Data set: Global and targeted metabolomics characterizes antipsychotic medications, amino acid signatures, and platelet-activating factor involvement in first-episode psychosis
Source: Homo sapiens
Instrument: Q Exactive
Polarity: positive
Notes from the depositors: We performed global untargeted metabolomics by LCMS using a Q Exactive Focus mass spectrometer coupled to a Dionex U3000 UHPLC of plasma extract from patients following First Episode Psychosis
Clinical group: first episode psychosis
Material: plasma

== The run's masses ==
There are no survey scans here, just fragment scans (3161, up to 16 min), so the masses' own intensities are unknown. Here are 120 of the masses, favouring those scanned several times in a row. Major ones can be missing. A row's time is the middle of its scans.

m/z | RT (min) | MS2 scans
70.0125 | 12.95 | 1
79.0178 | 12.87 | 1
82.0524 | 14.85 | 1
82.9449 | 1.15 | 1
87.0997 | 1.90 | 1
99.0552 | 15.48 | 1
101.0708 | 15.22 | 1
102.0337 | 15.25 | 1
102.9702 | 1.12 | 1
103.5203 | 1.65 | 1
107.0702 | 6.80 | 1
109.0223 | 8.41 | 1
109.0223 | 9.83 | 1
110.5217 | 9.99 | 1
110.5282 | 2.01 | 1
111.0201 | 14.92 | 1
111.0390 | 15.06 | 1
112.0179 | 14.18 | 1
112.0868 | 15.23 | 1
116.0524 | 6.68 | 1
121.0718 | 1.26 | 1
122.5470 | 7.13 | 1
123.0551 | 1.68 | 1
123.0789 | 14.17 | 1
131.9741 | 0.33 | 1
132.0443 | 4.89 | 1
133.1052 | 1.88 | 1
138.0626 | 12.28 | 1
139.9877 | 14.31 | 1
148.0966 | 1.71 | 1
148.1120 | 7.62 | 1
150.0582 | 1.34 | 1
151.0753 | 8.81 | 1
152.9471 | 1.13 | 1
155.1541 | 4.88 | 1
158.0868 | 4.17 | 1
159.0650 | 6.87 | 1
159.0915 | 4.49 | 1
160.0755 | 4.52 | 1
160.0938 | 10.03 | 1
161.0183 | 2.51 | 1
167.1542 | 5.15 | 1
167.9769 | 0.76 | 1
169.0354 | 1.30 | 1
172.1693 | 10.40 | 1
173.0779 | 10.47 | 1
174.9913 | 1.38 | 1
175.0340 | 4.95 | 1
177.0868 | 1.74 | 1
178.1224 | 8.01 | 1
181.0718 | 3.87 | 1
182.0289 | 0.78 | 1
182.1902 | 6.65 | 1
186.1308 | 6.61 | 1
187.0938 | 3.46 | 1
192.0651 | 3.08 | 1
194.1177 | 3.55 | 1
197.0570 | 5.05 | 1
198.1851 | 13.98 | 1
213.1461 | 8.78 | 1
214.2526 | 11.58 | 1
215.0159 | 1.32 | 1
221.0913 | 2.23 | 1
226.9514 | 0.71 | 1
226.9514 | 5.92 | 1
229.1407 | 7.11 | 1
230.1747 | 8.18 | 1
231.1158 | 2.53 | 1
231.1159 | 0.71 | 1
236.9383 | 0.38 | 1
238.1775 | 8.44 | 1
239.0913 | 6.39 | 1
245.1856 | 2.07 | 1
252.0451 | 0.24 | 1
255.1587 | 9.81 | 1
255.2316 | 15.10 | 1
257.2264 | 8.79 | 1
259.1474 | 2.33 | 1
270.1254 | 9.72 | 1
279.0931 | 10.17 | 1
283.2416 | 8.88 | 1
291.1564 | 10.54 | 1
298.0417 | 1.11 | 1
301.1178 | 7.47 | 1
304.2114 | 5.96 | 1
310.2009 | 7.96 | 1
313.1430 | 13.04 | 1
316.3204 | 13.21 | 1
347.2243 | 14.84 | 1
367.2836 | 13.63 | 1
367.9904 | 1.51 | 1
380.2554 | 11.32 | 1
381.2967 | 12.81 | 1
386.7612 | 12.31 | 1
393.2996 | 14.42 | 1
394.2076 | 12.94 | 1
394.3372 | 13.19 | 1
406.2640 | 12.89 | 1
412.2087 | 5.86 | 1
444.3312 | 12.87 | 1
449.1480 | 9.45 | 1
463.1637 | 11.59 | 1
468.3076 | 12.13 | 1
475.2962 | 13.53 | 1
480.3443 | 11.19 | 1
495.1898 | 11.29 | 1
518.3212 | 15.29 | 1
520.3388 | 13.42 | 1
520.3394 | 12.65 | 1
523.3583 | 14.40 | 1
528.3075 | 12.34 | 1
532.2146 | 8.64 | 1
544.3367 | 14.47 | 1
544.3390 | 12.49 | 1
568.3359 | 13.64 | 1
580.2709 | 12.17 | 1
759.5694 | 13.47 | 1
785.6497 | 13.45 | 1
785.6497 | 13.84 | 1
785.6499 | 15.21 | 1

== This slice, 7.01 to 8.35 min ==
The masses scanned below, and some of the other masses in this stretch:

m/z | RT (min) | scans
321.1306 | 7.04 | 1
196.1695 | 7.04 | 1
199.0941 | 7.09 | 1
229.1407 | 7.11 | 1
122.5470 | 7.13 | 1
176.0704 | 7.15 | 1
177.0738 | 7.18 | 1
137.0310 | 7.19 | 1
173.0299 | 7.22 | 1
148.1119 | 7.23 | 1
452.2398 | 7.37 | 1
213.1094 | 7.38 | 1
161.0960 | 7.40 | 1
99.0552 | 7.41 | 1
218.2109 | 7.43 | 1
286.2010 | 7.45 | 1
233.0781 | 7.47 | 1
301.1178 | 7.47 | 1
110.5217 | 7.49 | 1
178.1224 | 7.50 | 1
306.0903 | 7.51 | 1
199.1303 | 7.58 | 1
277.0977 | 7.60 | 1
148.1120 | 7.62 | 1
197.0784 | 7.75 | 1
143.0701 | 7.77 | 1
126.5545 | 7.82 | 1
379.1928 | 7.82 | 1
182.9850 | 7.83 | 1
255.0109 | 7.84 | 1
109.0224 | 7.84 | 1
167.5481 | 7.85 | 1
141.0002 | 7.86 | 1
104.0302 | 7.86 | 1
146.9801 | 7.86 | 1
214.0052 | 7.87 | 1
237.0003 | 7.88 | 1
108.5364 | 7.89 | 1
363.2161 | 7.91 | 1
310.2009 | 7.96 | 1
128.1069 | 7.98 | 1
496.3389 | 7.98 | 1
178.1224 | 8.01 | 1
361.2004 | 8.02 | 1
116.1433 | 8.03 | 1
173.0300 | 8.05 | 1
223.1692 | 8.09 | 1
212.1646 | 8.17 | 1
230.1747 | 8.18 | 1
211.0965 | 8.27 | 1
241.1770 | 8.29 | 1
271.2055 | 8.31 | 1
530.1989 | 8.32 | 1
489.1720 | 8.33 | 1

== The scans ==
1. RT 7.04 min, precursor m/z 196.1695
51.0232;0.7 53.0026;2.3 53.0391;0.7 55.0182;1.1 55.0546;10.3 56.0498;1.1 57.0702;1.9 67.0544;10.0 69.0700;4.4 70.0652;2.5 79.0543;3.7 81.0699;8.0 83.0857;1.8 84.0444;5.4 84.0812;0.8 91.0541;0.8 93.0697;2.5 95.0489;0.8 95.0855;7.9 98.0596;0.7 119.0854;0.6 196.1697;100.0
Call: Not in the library, but it fragments like N-Octyl-2-pyrrolidone (CCCCCCCCN1CCCC1=O) offset by -2.0157 = -H2. Formula C12H21NO, [M+H]+. Likely change: two fewer hydrogens (one more ring or double bond). The scaffold is a hypothesis.
Peak assignments: 53.0391: C4H5+; 55.0546: C4H7+; 57.0702: C4H9+; 67.0544: C5H7+; 69.0700: C5H9+; 70.0652: C4H8N+; 79.0543: C6H7+; 81.0699: C6H9+; 83.0857: C6H11+; 84.0444: C4H6NO+; 91.0541: C7H7+; 93.0697: C7H9+; 95.0489: C6H7O+; 95.0855: C7H11+; 98.0596: C5H8NO+; 119.0854: C9H11+; 196.1697: C12H22NO+ (precursor)

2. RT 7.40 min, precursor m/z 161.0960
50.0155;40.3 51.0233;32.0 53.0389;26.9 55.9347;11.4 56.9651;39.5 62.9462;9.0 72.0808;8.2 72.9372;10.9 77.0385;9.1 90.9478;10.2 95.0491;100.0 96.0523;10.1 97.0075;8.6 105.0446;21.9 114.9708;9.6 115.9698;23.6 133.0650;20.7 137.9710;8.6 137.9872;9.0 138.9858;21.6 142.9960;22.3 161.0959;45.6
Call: The ion is C11H13O+.
Peak assignments: 50.0155: C4H2+•; 51.0233: C4H3+; 53.0389: C4H5+; 77.0385: C6H5+; 95.0491: C6H7O+; 133.0650: C9H9O+; 161.0959: C11H13O+ (precursor)
Structure candidates for C11H14O2 [M+H-H2O]+, most likely first: tert-Butyl benzoate, CC(C)(C)OC(=O)c1ccccc1 (0.07); Butyl benzoate, CCCCOC(=O)c1ccccc1 (0.07); Isobutyl benzoate, CC(C)COC(=O)c1ccccc1 (0.03); something else (0.83)

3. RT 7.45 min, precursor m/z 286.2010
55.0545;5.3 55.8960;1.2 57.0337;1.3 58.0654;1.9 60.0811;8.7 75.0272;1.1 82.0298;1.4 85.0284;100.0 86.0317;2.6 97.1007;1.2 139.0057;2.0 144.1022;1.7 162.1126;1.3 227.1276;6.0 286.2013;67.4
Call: The ion is C15H28NO4+. Likely class: Fatty Acyls.
Peak assignments: 55.0545: C4H7+; 60.0811: C3H10N+; 85.0284: C4H5O2+; 227.1276: C12H19O4+; 286.2013: C15H28NO4+ (precursor)

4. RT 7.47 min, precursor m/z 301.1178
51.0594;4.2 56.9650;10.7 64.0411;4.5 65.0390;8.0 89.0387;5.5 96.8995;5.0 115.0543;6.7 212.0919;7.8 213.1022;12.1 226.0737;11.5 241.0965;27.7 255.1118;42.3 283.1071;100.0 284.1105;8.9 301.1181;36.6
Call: Ion C16H17N2O4+, likely [M+H]+ of C16H16N2O4; structure open.
Peak assignments: 65.0390: C5H5+; 89.0387: C7H5+; 115.0543: C9H7+; 212.0919: C10H14NO4+; 213.1022: C13H13N2O+; 226.0737: C13H10N2O2+•; 241.0965: C14H13N2O2+; 255.1118: C15H15N2O2+; 283.1071: C16H15N2O3+; 301.1181: C16H17N2O4+ (precursor)

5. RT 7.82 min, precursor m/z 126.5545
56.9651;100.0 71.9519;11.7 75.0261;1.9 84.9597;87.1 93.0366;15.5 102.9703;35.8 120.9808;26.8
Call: Likely inorganic or metal-containing ion.

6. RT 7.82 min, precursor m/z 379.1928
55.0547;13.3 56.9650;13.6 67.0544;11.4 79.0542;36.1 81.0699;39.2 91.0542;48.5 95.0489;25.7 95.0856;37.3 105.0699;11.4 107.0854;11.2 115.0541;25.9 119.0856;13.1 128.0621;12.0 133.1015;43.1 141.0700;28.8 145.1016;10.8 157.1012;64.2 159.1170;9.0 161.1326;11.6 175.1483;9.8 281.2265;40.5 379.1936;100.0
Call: Ion formula probably C21H31O4S+.
Peak assignments: 55.0547: C4H7+; 67.0544: C5H7+; 79.0542: C6H7+; 81.0699: C6H9+; 91.0542: C7H7+; 95.0489: C6H7O+; 95.0856: C7H11+; 105.0699: C8H9+; 107.0854: C8H11+; 115.0541: C9H7+; 119.0856: C9H11+; 128.0621: C10H8+•; 133.1015: C10H13+; 141.0700: C11H9+; 145.1016: C11H13+; 157.1012: C12H13+; 159.1170: C12H15+; 161.1326: C12H17+; 175.1483: C13H19+; 281.2265: C21H29+; 379.1936: C21H31O4S+ (precursor)
Structure candidates, most likely first: pregnenolone sulfate, CC(=O)C1CCC2C3CC=C4CC(OS(=O)(=O)O)CCC4(C)C3CCC12C as [M+H-H2O]+ (0.22); C#CC1(OS(=O)(=O)O)CCC2C3CCC4CC=CCC4(C)C3CCC21C as [M+H]+ (in silico) (0.05); C#CC1CCC2C3CC=C4CC(OS(=O)(=O)O)CCC4(C)C3CCC12C as [M+H]+ (in silico) (0.04); something else (0.69)

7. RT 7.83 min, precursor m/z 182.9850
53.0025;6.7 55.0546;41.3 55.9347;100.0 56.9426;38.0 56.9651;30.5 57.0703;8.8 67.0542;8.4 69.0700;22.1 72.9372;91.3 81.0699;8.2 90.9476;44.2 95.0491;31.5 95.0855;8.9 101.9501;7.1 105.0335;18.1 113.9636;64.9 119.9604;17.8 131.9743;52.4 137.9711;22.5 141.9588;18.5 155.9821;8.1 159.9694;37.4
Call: Likely inorganic or metal-containing ion.

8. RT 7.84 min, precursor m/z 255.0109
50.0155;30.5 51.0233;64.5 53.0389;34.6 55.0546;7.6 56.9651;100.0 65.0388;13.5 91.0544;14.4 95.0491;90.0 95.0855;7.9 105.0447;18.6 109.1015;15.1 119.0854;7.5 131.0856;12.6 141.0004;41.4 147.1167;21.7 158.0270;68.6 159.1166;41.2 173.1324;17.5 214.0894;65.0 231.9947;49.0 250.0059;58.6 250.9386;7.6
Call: Small ions: 53.0389 C4H5+, 51.0233 C4H3+. Formula: undetermined. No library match.

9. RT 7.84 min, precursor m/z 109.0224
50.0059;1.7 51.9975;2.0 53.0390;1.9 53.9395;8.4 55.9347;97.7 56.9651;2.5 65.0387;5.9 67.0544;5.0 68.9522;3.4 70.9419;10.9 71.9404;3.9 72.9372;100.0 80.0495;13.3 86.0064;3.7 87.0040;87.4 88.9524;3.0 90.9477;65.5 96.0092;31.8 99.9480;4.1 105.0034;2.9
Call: Likely inorganic or metal-containing ion.

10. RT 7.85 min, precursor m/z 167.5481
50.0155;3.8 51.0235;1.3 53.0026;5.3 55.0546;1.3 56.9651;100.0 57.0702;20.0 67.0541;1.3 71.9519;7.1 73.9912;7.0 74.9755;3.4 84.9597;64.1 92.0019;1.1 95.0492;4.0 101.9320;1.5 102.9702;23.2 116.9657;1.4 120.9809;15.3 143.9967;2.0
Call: Likely inorganic or metal-containing ion.

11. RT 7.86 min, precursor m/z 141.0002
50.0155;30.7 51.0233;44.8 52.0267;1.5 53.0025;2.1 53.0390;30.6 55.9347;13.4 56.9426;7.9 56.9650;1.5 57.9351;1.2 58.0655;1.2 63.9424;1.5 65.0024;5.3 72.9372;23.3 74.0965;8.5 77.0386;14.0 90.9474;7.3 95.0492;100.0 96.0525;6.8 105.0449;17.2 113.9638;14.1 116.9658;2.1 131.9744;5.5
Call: The ion is C6H5O2S+. Much of the strong signal is not assigned to this ion.

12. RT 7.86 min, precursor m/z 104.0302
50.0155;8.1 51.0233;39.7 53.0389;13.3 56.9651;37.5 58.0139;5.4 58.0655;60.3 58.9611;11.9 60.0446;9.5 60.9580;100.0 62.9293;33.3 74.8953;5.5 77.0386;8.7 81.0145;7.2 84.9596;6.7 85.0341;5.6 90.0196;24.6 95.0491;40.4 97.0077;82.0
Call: Formula: undetermined. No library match.

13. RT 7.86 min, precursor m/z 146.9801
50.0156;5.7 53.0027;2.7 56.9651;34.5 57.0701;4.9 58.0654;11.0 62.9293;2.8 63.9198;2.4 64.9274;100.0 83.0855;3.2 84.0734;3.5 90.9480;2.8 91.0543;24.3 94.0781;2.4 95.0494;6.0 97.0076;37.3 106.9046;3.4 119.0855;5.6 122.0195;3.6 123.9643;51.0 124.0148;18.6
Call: Likely inorganic or metal-containing ion.

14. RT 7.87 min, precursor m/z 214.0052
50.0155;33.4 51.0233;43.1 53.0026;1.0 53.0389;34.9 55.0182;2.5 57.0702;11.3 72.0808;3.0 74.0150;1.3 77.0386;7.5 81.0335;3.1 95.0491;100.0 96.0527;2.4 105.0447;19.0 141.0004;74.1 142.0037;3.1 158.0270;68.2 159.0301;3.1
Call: Formula: undetermined. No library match.

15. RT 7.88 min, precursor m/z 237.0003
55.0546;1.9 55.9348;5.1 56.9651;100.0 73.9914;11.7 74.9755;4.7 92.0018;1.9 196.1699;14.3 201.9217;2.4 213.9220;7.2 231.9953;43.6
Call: Reads as calcium adduct ion (CaC8H9N2O2S+).

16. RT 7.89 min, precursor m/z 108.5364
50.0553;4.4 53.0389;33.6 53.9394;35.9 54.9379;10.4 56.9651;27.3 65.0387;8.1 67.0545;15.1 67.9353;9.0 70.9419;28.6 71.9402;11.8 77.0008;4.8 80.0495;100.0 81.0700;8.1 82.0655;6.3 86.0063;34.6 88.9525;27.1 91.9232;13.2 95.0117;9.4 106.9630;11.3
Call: Formula: undetermined. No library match.

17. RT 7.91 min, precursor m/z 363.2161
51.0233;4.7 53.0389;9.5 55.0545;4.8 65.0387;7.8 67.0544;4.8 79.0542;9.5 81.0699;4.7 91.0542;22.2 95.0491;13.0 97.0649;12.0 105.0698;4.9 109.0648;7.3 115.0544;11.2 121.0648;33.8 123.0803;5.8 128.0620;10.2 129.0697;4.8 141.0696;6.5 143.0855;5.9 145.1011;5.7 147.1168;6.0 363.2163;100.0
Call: Tentatively 18-hydroxycorticosterone, CC12CCC(=O)C=C1CCC1C2C(O)CC2(CO)C(C(=O)CO)CCC12 or a related isomer (C21H30O5, [M+H]+). Likely class: Steroids and steroid derivatives.
Peak assignments: 51.0233: C4H3+; 53.0389: C4H5+; 55.0545: C4H7+; 65.0387: C5H5+; 67.0544: C5H7+; 79.0542: C6H7+; 81.0699: C6H9+; 91.0542: C7H7+; 95.0491: C6H7O+; 97.0649: C6H9O+; 105.0698: C8H9+; 109.0648: C7H9O+; 115.0544: C9H7+; 121.0648: C8H9O+; 123.0803: C8H11O+; 128.0620: C10H8+•; 129.0697: C10H9+; 141.0696: C11H9+; 143.0855: C11H11+; 145.1011: C11H13+; 147.1168: C11H15+; 363.2163: C21H31O5+ (precursor)

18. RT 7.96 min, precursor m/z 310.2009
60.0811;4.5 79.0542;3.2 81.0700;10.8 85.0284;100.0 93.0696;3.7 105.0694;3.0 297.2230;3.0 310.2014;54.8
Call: The ion is C17H28NO4+. Likely class: Fatty Acyls.
Peak assignments: 60.0811: C3H10N+; 81.0700: C6H9+; 85.0284: C4H5O2+; 310.2014: C17H28NO4+ (precursor)

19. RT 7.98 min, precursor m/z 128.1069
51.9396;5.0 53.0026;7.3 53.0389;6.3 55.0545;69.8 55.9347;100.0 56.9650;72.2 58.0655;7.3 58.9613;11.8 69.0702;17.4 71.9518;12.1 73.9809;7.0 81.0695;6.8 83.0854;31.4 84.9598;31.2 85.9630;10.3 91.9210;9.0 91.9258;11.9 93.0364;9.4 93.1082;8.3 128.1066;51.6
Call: The ion is C7H14NO+. Much of the strong signal is not assigned to this ion.

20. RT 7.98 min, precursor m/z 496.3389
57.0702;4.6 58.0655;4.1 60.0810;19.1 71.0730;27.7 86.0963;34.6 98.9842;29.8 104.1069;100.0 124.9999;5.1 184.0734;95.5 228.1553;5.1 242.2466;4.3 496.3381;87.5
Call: Lipid: LPC 16:0 (C24H50NO7P, [M+H]+).
Peak assignments: 57.0702: C4H9+; 58.0655: C3H8N+; 60.0810: C3H10N+; 86.0963: C5H12N+; 98.9842: H4O4P+; 104.1069: C5H14NO+; 124.9999: C2H6O4P+; 184.0734: C5H15NO4P+; 242.2466: C15H32NO+; 496.3381: C24H51NO7P+ (precursor)

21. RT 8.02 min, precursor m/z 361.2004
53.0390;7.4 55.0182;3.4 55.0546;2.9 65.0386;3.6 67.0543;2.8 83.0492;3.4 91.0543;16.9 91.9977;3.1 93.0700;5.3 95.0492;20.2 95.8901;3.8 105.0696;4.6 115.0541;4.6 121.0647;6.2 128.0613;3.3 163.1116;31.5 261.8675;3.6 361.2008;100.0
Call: The ion is C21H29O5+.
Peak assignments: 53.0390: C4H5+; 55.0182: C3H3O+; 55.0546: C4H7+; 65.0386: C5H5+; 67.0543: C5H7+; 83.0492: C5H7O+; 91.0543: C7H7+; 93.0700: C7H9+; 95.0492: C6H7O+; 105.0696: C8H9+; 115.0541: C9H7+; 121.0647: C8H9O+; 128.0613: C10H8+•; 163.1116: C11H15O+; 361.2008: C21H29O5+ (precursor)

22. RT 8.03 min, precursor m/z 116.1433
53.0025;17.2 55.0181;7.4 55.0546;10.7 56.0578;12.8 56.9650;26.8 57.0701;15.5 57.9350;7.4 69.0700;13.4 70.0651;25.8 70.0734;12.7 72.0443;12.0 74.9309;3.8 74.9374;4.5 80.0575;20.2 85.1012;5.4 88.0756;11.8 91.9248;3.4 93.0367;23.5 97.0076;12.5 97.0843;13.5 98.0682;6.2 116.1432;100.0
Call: Mass differences fit CH5N to 85.1012, C3H9N to 57.0701. Small ions: 85.1012 C6H13+, 57.0701 C4H9+. Formula: undetermined. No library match.

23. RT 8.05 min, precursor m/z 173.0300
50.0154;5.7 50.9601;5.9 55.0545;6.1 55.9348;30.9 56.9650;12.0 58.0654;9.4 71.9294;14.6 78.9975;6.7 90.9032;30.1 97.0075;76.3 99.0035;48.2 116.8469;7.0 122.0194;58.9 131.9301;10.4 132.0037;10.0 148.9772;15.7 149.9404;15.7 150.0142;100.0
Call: Formula: undetermined. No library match.

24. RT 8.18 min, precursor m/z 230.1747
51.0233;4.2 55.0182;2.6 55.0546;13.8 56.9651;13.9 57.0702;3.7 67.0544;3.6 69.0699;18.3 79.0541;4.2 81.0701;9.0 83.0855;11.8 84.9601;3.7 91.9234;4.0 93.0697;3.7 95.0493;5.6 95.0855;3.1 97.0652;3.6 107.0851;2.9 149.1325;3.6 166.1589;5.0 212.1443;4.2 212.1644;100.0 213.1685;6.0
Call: Ion C12H24NO3+, likely [M+H]+ of C12H23NO3; structure open.
Peak assignments: 51.0233: C4H3+; 55.0546: C4H7+; 69.0699: C5H9+; 79.0541: C6H7+; 81.0701: C6H9+; 83.0855: C6H11+; 95.0493: C6H7O+; 166.1589: C11H20N+; 212.1644: C12H22NO2+

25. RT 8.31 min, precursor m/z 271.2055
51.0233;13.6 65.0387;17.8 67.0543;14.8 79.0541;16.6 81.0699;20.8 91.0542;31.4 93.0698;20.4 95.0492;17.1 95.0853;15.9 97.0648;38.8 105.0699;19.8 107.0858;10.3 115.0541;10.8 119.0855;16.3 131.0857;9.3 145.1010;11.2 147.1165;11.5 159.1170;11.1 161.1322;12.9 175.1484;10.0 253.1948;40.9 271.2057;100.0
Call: The ion is C19H27O+. Likely class: Steroids and steroid derivatives.
Peak assignments: 51.0233: C4H3+; 65.0387: C5H5+; 67.0543: C5H7+; 79.0541: C6H7+; 81.0699: C6H9+; 91.0542: C7H7+; 93.0698: C7H9+; 95.0492: C6H7O+; 95.0853: C7H11+; 97.0648: C6H9O+; 105.0699: C8H9+; 107.0858: C8H11+; 115.0541: C9H7+; 119.0855: C9H11+; 131.0857: C10H11+; 145.1010: C11H13+; 147.1165: C11H15+; 159.1170: C12H15+; 161.1322: C12H17+; 175.1484: C13H19+; 253.1948: C19H25+; 271.2057: C19H27O+ (precursor)
Structure candidates for C19H26O [M+H]+, most likely first: CC12CCC3C(C=CC4=CCCCC43C)C1CCC2=O (0.26); something else (0.74)

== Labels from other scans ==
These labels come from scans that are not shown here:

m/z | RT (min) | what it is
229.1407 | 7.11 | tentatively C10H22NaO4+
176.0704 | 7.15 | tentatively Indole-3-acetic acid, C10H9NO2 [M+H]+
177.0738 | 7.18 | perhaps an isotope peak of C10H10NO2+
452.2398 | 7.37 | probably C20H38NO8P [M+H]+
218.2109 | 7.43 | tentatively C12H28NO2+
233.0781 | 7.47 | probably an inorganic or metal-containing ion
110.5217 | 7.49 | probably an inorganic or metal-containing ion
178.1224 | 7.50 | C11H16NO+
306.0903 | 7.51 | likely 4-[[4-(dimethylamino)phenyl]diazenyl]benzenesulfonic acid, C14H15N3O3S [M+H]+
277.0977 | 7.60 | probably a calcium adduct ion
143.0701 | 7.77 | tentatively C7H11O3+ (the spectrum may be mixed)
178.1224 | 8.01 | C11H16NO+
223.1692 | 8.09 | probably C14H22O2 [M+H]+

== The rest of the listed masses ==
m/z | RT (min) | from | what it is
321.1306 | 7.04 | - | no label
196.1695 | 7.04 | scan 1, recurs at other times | probably C12H21NO [M+H]+ (perhaps background, or a peak's tail)
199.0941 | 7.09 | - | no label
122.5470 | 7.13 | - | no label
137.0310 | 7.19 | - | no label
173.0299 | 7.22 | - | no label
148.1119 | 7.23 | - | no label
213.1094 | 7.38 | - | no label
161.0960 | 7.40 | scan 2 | C11H13O+
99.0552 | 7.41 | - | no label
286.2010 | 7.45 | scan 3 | C15H28NO4+
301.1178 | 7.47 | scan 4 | probably C16H16N2O4 [M+H]+
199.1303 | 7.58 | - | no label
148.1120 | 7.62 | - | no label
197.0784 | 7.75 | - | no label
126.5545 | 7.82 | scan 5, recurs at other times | probably an inorganic or metal-containing ion (perhaps background, or a peak's tail)
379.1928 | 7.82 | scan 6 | tentatively C21H31O4S+
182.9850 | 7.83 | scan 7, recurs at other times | probably an inorganic or metal-containing ion (perhaps background, or a peak's tail)
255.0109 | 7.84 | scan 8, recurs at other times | no label (perhaps background, or a peak's tail)
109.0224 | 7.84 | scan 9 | probably an inorganic or metal-containing ion
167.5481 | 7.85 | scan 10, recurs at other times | probably an inorganic or metal-containing ion (perhaps background, or a peak's tail)
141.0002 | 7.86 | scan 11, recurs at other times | probably C6H5O2S+ (the spectrum may be mixed) (perhaps background, or a peak's tail)
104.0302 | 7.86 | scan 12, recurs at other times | no label (perhaps background, or a peak's tail)
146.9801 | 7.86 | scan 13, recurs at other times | probably an inorganic or metal-containing ion (perhaps background, or a peak's tail)
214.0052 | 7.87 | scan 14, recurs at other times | no label (perhaps background, or a peak's tail)
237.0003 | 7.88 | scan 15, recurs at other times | probably a calcium adduct ion (perhaps background, or a peak's tail)
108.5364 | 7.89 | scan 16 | no label
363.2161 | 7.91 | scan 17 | tentatively 18-hydroxycorticosterone or an isomer, C21H30O5 [M+H]+
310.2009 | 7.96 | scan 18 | C17H28NO4+
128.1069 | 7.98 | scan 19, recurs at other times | probably C7H14NO+ (the spectrum may be mixed) (perhaps background, or a peak's tail)
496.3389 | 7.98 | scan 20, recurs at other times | LPC 16:0, C24H50NO7P [M+H]+ (perhaps background, or a peak's tail)
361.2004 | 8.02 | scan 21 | C21H29O5+
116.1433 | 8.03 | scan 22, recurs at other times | no label (perhaps background, or a peak's tail)
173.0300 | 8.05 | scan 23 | no label
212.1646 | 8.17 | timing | probably [M+H-H2O]+ of the molecule that gives 230.1747 (C12H23NO3)
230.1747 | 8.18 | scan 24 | probably C12H23NO3 [M+H]+
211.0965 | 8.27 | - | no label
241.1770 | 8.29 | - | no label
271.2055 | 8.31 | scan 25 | C19H27O+
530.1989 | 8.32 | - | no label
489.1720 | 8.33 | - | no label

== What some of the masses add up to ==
- At 8.18 min, 2 masses probably come from one molecule, C12H23NO3: 230.1747 [M+H]+ and 212.1646 [M+H-H2O]+.